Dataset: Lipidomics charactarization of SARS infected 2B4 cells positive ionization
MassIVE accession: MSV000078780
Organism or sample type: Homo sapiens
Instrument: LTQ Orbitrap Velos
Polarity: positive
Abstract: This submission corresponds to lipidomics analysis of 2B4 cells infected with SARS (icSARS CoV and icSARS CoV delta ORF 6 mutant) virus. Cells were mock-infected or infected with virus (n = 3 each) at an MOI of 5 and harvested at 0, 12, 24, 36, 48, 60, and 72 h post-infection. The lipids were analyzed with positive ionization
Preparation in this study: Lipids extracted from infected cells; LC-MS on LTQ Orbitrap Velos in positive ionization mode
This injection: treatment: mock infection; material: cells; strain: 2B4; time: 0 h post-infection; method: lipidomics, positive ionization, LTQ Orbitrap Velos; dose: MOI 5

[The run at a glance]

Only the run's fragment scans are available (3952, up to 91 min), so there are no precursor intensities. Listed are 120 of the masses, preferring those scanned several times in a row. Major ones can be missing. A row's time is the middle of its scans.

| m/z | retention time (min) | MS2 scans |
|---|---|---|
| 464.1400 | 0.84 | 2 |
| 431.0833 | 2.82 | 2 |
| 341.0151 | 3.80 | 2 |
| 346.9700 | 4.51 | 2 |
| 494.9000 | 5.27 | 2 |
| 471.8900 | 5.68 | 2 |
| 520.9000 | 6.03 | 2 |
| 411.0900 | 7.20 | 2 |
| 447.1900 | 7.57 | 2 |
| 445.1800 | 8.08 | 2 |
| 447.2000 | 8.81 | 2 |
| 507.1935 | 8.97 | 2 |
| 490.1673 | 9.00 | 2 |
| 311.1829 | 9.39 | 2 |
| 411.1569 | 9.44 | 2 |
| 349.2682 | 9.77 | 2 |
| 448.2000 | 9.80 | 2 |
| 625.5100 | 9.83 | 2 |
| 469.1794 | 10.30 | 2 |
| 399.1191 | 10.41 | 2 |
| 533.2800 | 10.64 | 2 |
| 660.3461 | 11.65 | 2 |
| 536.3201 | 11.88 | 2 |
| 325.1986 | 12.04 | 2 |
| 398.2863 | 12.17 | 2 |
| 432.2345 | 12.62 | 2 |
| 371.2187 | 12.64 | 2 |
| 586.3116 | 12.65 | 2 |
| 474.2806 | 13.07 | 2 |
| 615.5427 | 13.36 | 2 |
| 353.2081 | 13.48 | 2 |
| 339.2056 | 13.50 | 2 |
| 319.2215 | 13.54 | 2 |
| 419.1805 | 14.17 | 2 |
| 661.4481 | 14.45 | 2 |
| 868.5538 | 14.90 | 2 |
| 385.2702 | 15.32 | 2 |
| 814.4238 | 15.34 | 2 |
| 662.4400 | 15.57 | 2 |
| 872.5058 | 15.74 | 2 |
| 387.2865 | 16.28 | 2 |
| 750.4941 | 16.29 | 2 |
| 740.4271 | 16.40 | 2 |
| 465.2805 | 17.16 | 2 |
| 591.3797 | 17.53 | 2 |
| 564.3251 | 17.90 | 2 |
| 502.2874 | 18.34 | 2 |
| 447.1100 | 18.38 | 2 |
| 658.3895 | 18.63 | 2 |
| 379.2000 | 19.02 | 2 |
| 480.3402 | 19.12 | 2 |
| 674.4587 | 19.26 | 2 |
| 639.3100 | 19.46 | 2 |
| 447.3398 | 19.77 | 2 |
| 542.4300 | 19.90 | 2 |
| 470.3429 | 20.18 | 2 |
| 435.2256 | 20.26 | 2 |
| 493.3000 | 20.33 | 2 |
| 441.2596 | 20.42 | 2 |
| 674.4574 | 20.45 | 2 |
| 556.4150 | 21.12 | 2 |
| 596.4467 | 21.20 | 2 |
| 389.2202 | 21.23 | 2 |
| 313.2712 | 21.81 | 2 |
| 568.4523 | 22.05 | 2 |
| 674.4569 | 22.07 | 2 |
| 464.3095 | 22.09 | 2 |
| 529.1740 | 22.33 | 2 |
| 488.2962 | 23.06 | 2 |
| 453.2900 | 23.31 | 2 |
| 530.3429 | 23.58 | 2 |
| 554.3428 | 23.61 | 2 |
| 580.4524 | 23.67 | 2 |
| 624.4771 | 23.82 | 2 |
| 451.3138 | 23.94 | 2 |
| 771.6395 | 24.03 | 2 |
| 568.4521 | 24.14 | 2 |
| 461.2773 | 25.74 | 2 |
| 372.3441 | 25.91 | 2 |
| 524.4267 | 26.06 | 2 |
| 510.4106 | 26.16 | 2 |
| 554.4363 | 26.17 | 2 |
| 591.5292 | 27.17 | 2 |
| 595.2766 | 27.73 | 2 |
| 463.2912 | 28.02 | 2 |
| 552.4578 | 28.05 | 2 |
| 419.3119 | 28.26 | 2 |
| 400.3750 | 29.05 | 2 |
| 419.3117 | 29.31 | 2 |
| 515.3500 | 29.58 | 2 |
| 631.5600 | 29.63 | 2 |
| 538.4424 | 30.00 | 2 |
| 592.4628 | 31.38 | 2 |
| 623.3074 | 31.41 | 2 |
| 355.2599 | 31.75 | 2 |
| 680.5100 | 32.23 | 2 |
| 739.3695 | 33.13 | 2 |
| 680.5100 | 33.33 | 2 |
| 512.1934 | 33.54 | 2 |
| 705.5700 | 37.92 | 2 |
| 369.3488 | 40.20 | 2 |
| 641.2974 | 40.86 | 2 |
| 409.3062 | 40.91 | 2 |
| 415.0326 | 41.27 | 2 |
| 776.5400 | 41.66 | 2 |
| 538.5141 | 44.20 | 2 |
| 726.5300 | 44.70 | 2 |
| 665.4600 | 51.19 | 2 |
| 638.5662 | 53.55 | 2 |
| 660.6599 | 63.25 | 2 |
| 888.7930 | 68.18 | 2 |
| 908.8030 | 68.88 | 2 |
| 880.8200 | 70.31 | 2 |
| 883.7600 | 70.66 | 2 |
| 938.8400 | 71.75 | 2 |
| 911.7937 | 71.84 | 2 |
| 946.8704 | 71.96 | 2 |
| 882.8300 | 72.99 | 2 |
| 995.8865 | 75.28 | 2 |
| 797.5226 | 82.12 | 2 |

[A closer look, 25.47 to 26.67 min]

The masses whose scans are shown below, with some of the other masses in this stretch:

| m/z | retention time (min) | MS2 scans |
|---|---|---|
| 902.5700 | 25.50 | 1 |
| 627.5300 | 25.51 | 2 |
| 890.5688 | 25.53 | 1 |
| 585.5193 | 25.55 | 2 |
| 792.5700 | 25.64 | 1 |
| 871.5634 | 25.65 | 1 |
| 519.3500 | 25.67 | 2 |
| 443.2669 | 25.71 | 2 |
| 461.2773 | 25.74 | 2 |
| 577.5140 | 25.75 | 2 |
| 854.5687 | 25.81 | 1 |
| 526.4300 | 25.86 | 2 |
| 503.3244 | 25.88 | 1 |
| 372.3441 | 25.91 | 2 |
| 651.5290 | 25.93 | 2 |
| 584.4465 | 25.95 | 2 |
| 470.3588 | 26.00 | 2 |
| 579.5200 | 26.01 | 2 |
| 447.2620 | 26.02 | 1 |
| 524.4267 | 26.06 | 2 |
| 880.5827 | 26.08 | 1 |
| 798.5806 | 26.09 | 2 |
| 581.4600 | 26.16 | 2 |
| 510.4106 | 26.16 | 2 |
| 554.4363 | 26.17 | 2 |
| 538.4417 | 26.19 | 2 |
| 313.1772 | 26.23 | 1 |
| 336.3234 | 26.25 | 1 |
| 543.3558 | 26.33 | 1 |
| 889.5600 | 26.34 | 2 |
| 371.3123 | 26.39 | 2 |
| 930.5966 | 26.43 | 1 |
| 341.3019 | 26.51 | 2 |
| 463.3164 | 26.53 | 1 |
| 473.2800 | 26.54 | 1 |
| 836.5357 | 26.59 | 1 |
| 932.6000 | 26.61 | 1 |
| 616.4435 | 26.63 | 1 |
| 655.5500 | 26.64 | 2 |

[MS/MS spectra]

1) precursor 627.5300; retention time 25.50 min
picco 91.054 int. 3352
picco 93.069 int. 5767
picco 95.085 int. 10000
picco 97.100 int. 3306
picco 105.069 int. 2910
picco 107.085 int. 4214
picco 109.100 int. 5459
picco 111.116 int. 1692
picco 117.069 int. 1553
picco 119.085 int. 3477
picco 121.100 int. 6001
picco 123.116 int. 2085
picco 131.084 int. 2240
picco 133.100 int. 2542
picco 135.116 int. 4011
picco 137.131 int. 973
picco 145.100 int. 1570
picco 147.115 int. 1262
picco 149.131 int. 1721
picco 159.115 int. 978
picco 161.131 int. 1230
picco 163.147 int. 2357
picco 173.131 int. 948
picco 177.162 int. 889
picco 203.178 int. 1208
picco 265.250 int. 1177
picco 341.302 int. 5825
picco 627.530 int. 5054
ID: Likely formula C41H72O5 ([M+H-H2O]+, ion C41H71O4+). Confidence 0.94. Likely class: Glycerolipids.
Peak formulas, by exact mass:
- 91.054 = C7H7+
- 93.069 = C7H9+
- 95.085 = C7H11+
- 97.100 = C7H13+
- 105.069 = C8H9+
- 107.085 = C8H11+
- 109.100 = C8H13+
- 111.116 = C8H15+
- 117.069 = C9H9+
- 119.085 = C9H11+
- 121.100 = C9H13+
- 123.116 = C9H15+
- 131.084 = C10H11+
- 133.100 = C10H13+
- 135.116 = C10H15+
- 137.131 = C10H17+
- 145.100 = C11H13+
- 147.115 = C11H15+
- 149.131 = C11H17+
- 159.115 = C12H15+
- 161.131 = C12H17+
- 163.147 = C12H19+
- 173.131 = C13H17+
- 177.162 = C13H21+
- 203.178 = C15H23+
- 265.250 = C18H33O+
- 341.302 = C21H41O3+
- 627.530 = C41H71O4+ precursor

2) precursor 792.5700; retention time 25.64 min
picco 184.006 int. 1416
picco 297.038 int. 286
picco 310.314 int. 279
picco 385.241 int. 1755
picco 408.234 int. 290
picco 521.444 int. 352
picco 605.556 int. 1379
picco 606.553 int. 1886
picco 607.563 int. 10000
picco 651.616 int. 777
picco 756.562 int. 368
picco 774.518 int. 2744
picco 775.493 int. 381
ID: Lipid: PS 36:0 (C42H82NO10P, [M+H]+). Only the total of carbons and double bonds is known.
Peak formulas, by exact mass:
- 605.556 = C36H78O4P+
- 606.553 = C35H77NO4P+
- 607.563 = C39H75O4+

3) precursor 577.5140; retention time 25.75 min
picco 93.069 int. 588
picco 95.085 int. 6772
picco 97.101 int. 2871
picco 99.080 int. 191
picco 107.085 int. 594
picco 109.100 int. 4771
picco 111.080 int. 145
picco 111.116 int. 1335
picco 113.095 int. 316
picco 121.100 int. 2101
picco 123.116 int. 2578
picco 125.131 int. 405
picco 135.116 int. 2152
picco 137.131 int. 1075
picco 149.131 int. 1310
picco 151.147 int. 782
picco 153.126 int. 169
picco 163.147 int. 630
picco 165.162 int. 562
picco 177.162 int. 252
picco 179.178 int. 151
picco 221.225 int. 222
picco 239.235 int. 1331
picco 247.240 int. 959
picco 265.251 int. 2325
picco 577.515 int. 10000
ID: Ion formula C37H69O4+; adduct and structure open. Confidence 1.00.
Peak formulas, by exact mass:
- 93.069 = C7H9+
- 95.085 = C7H11+
- 97.101 = C7H13+
- 107.085 = C8H11+
- 109.100 = C8H13+
- 111.116 = C8H15+
- 113.095 = C7H13O+
- 121.100 = C9H13+
- 123.116 = C9H15+
- 125.131 = C9H17+
- 135.116 = C10H15+
- 137.131 = C10H17+
- 149.131 = C11H17+
- 151.147 = C11H19+
- 163.147 = C12H19+
- 165.162 = C12H21+
- 239.235 = C16H31O+
- 247.240 = C18H31+
- 265.251 = C18H33O+
- 577.515 = C37H69O4+ precursor

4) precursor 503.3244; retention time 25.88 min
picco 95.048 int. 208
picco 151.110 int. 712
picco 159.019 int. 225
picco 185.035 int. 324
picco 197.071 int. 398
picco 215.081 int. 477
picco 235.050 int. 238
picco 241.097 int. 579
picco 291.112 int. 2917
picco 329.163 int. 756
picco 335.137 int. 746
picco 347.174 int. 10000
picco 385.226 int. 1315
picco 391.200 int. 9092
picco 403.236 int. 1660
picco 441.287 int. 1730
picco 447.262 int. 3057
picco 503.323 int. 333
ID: Likely formula C30H47O4P ([M+H]+, ion C30H48O4P+). Confidence 0.96.
Ranked candidates for C30H47O4P [M+H]+:
- bis(2,4-ditert-butylphenyl) 2-hydroxyethyl phosphite, CC(C)(C)c1ccc(OP(OCCO)Oc2ccc(C(C)(C)C)cc2C(C)(C)C)c(C(C)(C)C)c1: 42%
- not listed: 58%
Peak formulas, by exact mass:
- 151.110 = C10H15O+
- 215.081 = C10H16O3P+
- 241.097 = C12H18O3P+
- 291.112 = C16H20O3P+
- 335.137 = C18H24O4P+
- 347.174 = C20H28O3P+
- 391.200 = C22H32O4P+
- 403.236 = C24H36O3P+
- 447.262 = C26H40O4P+ loss of C4H8
- 503.323 = C30H48O4P+ precursor

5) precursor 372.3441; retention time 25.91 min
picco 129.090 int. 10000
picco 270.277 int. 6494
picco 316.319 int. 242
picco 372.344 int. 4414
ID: Ion formula probably C22H46NO3+. Confidence 0.88.
Peak formulas, by exact mass:
- 129.090 = C7H13O2+
- 270.277 = C17H36NO+
- 372.344 = C22H46NO3+ precursor

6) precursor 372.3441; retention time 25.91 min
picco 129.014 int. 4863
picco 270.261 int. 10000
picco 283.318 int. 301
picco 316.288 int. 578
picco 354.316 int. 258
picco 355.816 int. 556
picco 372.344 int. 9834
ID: Ion formula probably C22H46NO3+. This scan alone may not settle the call. Some main peaks are unassigned, so the spectrum may be mixed.

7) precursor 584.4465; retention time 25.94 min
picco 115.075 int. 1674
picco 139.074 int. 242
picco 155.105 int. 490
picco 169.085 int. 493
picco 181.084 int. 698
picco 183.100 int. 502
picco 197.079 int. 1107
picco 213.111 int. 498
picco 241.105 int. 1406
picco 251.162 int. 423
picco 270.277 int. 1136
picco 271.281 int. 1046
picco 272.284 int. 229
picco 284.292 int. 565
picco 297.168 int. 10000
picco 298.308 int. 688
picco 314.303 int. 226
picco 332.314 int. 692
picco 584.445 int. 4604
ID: Ion formula probably C33H62NO7+. Confidence 0.89.
Peak formulas, by exact mass:
- 115.075 = C6H11O2+
- 155.105 = C9H15O2+
- 169.085 = C9H13O3+
- 181.084 = C10H13O3+
- 183.100 = C10H15O3+
- 197.079 = C10H13O4+
- 213.111 = C11H17O4+
- 241.105 = C12H17O5+
- 251.162 = C15H23O3+
- 270.277 = C17H36NO+
- 284.292 = C18H38NO+
- 297.168 = C16H25O5+
- 298.308 = C19H40NO+
- 332.314 = C19H42NO3+
- 584.445 = C33H62NO7+ precursor

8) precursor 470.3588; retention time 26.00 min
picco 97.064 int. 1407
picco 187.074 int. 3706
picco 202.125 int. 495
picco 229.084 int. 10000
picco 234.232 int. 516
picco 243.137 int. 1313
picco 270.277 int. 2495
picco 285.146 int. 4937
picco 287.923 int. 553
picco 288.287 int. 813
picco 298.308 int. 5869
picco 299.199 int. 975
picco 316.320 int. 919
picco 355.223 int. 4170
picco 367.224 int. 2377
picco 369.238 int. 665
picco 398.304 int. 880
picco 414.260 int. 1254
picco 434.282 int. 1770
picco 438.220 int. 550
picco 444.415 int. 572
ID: Ion formula probably C30H48NO3+. This scan alone may not settle the call. Confidence 0.85.
Peak formulas, by exact mass:
- 97.064 = C6H9O+
- 187.074 = C12H11O2+
- 229.084 = C14H13O3+
- 243.137 = C16H19O2+
- 270.277 = C17H36NO+
- 285.146 = C18H21O3+
- 288.287 = C17H38NO2+
- 298.308 = C19H40NO+
- 299.199 = C20H27O2+
- 316.320 = C19H42NO2+
- 355.223 = C23H31O3+
- 369.238 = C24H33O3+
- 398.304 = C26H40NO2+ loss of C4H8O

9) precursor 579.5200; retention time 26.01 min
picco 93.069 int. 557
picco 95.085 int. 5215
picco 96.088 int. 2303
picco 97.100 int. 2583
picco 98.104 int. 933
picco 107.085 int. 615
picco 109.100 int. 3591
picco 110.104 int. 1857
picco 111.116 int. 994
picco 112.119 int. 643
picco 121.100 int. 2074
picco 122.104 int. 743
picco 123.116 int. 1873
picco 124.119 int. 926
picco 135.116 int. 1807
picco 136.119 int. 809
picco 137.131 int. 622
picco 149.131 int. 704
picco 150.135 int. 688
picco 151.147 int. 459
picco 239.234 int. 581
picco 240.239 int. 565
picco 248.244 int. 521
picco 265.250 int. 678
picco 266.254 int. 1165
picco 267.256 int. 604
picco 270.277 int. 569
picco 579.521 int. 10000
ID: Small ions: 151.147 C11H19+, 149.131 C11H17+, 137.131 C10H17+, 135.116 C10H15+, 123.116 C9H15+, 121.100 C9H13+, 111.116 C8H15+, 109.100 C8H13+, 107.085 C8H11+, 97.100 C7H13+, 95.085 C7H11+, 93.069 C7H9+.

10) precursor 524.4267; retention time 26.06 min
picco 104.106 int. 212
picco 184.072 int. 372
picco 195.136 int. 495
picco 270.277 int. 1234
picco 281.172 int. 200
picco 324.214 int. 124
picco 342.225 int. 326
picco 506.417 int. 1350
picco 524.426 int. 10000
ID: Ion formula probably C31H58NO5+. Confidence 0.77.
Peak formulas, by exact mass:
- 104.106 = C5H14NO+
- 195.136 = C12H19O2+
- 270.277 = C17H36NO+
- 281.172 = C16H25O4+
- 324.214 = C18H30NO4+
- 342.225 = C18H32NO5+
- 506.417 = C31H56NO4+ loss of H2O
- 524.426 = C31H58NO5+ precursor

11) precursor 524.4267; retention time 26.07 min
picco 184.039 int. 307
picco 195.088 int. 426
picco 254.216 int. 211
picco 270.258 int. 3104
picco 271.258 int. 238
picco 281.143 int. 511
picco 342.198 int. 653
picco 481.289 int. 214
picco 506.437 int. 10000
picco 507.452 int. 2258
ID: Ion formula probably C31H58NO5+. This scan alone may not settle the call.

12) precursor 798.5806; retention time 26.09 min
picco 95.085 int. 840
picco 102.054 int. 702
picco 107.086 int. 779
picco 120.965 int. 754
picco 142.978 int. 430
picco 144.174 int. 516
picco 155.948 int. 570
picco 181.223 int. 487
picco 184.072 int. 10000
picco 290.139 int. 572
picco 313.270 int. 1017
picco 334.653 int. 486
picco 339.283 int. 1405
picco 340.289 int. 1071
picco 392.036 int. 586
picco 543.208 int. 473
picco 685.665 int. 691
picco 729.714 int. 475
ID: Small ions: 144.174 C9H22N+, 102.054 C4H8NO2+, 95.085 C7H11+.

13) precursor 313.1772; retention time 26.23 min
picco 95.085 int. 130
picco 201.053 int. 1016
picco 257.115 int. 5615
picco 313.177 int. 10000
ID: Likely formula C20H24O3 ([M+H]+, ion C20H25O3+). Confidence 0.97.
Ranked candidates for C20H24O3 [M+H]+:
- 7-hydroxy-2-methyl-6,8-bis(3-methylbut-2-enyl)chromen-4-one, CC(C)=CCc1cc2c(=O)cc(C)oc2c(CC=C(C)C)c1O: 20%
- CC(C)=CCc1cc2c(=O)c(C)coc2c(CC=C(C)C)c1O (in silico): 5%
- not listed: 75%
Peak formulas, by exact mass:
- 201.053 = C12H9O3+
- 257.115 = C16H17O3+ loss of C4H8
- 313.177 = C20H25O3+ precursor

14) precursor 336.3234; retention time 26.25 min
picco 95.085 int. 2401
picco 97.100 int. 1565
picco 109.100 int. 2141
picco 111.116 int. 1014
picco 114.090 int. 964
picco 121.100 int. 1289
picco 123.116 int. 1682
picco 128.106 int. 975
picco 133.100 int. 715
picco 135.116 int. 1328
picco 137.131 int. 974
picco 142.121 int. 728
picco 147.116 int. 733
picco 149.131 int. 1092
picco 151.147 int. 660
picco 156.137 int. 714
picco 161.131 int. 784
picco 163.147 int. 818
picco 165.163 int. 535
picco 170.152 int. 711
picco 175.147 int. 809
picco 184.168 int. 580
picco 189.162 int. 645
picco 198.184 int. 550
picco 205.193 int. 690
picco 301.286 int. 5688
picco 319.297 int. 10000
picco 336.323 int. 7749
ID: Ion formula C22H42NO+; adduct and structure open. Confidence 0.99.
Peak formulas, by exact mass:
- 95.085 = C7H11+
- 97.100 = C7H13+
- 109.100 = C8H13+
- 111.116 = C8H15+
- 114.090 = C6H12NO+
- 121.100 = C9H13+
- 123.116 = C9H15+
- 128.106 = C7H14NO+
- 133.100 = C10H13+
- 135.116 = C10H15+
- 137.131 = C10H17+
- 142.121 = C8H16NO+
- 147.116 = C11H15+
- 149.131 = C11H17+
- 151.147 = C11H19+
- 156.137 = C9H18NO+
- 161.131 = C12H17+
- 163.147 = C12H19+
- 165.163 = C12H21+
- 170.152 = C10H20NO+
- 175.147 = C13H19+
- 184.168 = C11H22NO+
- 198.184 = C12H24NO+
- 205.193 = C15H25+
- 301.286 = C22H37+ loss of H2O + NH3
- 319.297 = C22H39O+ loss of NH3
- 336.323 = C22H42NO+ precursor

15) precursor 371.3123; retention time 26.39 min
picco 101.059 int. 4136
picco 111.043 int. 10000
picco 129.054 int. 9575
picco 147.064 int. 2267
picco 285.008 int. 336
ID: [M+H]+ of C22H42O4, probably Di(2-ethylhexyl) adipate, CCCCC(CC)COC(=O)CCCCC(=O)OCC(CC)CCCC. Confidence 0.76. Likely class: Fatty Acyls.
Ranked candidates for C22H42O4 [M+H]+:
- Di(2-ethylhexyl) adipate, CCCCC(CC)COC(=O)CCCCC(=O)OCC(CC)CCCC: 76%
- Dioctyl adipate, CCCCCCCCOC(=O)CCCCC(=O)OCCCCCCCC: 7%
- not listed: 17%
Peak formulas, by exact mass:
- 101.059 = C5H9O2+
- 111.043 = C6H7O2+
- 129.054 = C6H9O3+
- 147.064 = C6H11O4+

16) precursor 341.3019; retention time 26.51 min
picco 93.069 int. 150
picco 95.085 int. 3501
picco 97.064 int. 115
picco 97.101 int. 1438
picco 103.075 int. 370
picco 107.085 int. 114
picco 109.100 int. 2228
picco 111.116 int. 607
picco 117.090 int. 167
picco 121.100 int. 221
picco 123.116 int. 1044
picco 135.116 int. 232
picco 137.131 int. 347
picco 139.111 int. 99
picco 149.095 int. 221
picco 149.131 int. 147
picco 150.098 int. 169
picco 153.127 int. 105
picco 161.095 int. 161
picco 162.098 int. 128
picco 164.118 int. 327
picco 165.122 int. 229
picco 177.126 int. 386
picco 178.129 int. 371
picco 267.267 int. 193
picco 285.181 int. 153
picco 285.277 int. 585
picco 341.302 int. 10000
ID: Likely the lipid MG 18:0 (C21H42O4, [M+H-H2O]+). Confidence 0.80.
Peak formulas, by exact mass:
- 93.069 = C7H9+
- 95.085 = C7H11+
- 97.101 = C7H13+
- 103.075 = C5H11O2+
- 109.100 = C8H13+
- 111.116 = C8H15+
- 117.090 = C6H13O2+
- 121.100 = C9H13+
- 123.116 = C9H15+
- 135.116 = C10H15+
- 137.131 = C10H17+
- 149.095 = C10H13O+
- 149.131 = C11H17+
- 177.126 = C12H17O+
- 267.267 = C18H35O+ loss of C3H6O2
- 285.277 = C18H37O2+ loss of C3H4O
- 341.302 = C21H41O3+ precursor

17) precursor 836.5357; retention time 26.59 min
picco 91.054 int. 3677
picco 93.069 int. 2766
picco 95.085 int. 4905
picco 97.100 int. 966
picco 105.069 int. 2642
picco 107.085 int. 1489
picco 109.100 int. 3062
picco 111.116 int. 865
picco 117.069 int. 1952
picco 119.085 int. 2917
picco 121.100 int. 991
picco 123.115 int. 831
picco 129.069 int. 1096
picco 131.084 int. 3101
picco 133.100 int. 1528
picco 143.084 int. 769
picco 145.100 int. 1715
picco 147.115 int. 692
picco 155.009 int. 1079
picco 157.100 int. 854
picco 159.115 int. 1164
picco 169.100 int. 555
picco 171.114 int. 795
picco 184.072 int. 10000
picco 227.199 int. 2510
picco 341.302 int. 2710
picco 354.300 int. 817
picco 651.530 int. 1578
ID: [M+H]+ of PS 40:6, C46H78NO10P. Confidence 0.95.
Peak formulas, by exact mass:
- 91.054 = C7H7+
- 93.069 = C7H9+
- 95.085 = C7H11+
- 97.100 = C7H13+
- 105.069 = C8H9+
- 107.085 = C8H11+
- 109.100 = C8H13+
- 111.116 = C8H15+
- 117.069 = C9H9+
- 119.085 = C9H11+
- 121.100 = C9H13+
- 123.115 = C9H15+
- 129.069 = C10H9+
- 131.084 = C10H11+
- 133.100 = C10H13+
- 143.084 = C11H11+
- 145.100 = C11H13+
- 147.115 = C11H15+
- 155.009 = C3H8O5P+
- 157.100 = C12H13+
- 159.115 = C12H15+
- 169.100 = C13H13+
- 184.072 = C5H15NO4P+
- 227.199 = C14H27O2+
- 341.302 = C21H41O3+

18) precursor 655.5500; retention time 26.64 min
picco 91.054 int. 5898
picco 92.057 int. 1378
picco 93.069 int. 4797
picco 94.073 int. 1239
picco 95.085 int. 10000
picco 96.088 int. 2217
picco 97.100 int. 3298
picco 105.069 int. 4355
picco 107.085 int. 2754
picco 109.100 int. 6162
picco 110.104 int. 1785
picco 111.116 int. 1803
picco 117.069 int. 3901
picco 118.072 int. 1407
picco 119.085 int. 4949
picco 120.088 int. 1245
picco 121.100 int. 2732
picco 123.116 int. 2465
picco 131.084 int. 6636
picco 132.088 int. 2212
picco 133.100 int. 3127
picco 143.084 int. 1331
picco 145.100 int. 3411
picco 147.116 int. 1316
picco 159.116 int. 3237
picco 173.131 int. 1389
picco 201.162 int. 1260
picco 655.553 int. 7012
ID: Small ions: 173.131 C13H17+, 159.116 C12H15+, 147.116 C11H15+, 145.100 C11H13+, 143.084 C11H11+, 133.100 C10H13+, 131.084 C10H11+, 123.116 C9H15+, 121.100 C9H13+, 119.085 C9H11+, 117.069 C9H9+, 111.116 C8H15+, 109.100 C8H13+, 107.085 C8H11+, 105.069 C8H9+, 97.100 C7H13+, 95.085 C7H11+, 93.069 C7H9+, 91.054 C7H7+.

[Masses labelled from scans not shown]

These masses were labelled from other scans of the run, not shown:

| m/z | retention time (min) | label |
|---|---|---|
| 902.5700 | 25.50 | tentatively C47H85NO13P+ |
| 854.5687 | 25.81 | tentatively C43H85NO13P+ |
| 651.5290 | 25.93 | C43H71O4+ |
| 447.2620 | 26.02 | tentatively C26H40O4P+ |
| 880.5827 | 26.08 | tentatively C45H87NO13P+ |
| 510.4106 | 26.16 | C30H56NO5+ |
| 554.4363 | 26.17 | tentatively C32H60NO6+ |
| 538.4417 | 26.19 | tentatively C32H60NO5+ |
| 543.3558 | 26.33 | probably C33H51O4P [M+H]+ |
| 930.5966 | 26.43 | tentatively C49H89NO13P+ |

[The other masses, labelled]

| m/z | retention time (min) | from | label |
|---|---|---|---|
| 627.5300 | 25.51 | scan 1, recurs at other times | probably C41H72O5 [M+H-H2O]+ (perhaps background, or a peak's tail) |
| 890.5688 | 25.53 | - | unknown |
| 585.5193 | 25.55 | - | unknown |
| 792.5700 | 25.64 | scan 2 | PS 36:0, C42H82NO10P [M+H]+ |
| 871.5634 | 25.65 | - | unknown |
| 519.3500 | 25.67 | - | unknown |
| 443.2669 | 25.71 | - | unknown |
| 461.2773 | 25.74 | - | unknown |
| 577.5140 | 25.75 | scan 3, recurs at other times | C37H69O4+ (perhaps background, or a peak's tail) |
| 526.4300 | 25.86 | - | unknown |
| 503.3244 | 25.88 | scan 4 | probably C30H47O4P [M+H]+ |
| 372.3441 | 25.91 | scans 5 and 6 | tentatively C22H46NO3+ |
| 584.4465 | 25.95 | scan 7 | tentatively C33H62NO7+ |
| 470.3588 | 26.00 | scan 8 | tentatively C30H48NO3+ |
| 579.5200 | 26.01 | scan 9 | unknown |
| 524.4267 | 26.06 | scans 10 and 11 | tentatively C31H58NO5+ |
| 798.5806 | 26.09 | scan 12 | unknown |
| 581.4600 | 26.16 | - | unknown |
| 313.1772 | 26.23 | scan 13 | probably C20H24O3 [M+H]+ |
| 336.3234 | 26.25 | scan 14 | C22H42NO+ |
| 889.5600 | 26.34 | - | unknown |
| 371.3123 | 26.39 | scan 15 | likely Di(2-ethylhexyl) adipate, C22H42O4 [M+H]+, usually a lab contaminant |
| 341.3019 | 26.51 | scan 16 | likely MG 18:0, C21H42O4 [M+H-H2O]+ |
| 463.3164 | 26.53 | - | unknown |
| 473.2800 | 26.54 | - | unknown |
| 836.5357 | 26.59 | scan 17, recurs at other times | PS 40:6, C46H78NO10P [M+H]+ (perhaps background, or a peak's tail) |
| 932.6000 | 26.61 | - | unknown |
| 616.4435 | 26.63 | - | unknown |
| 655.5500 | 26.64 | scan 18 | unknown |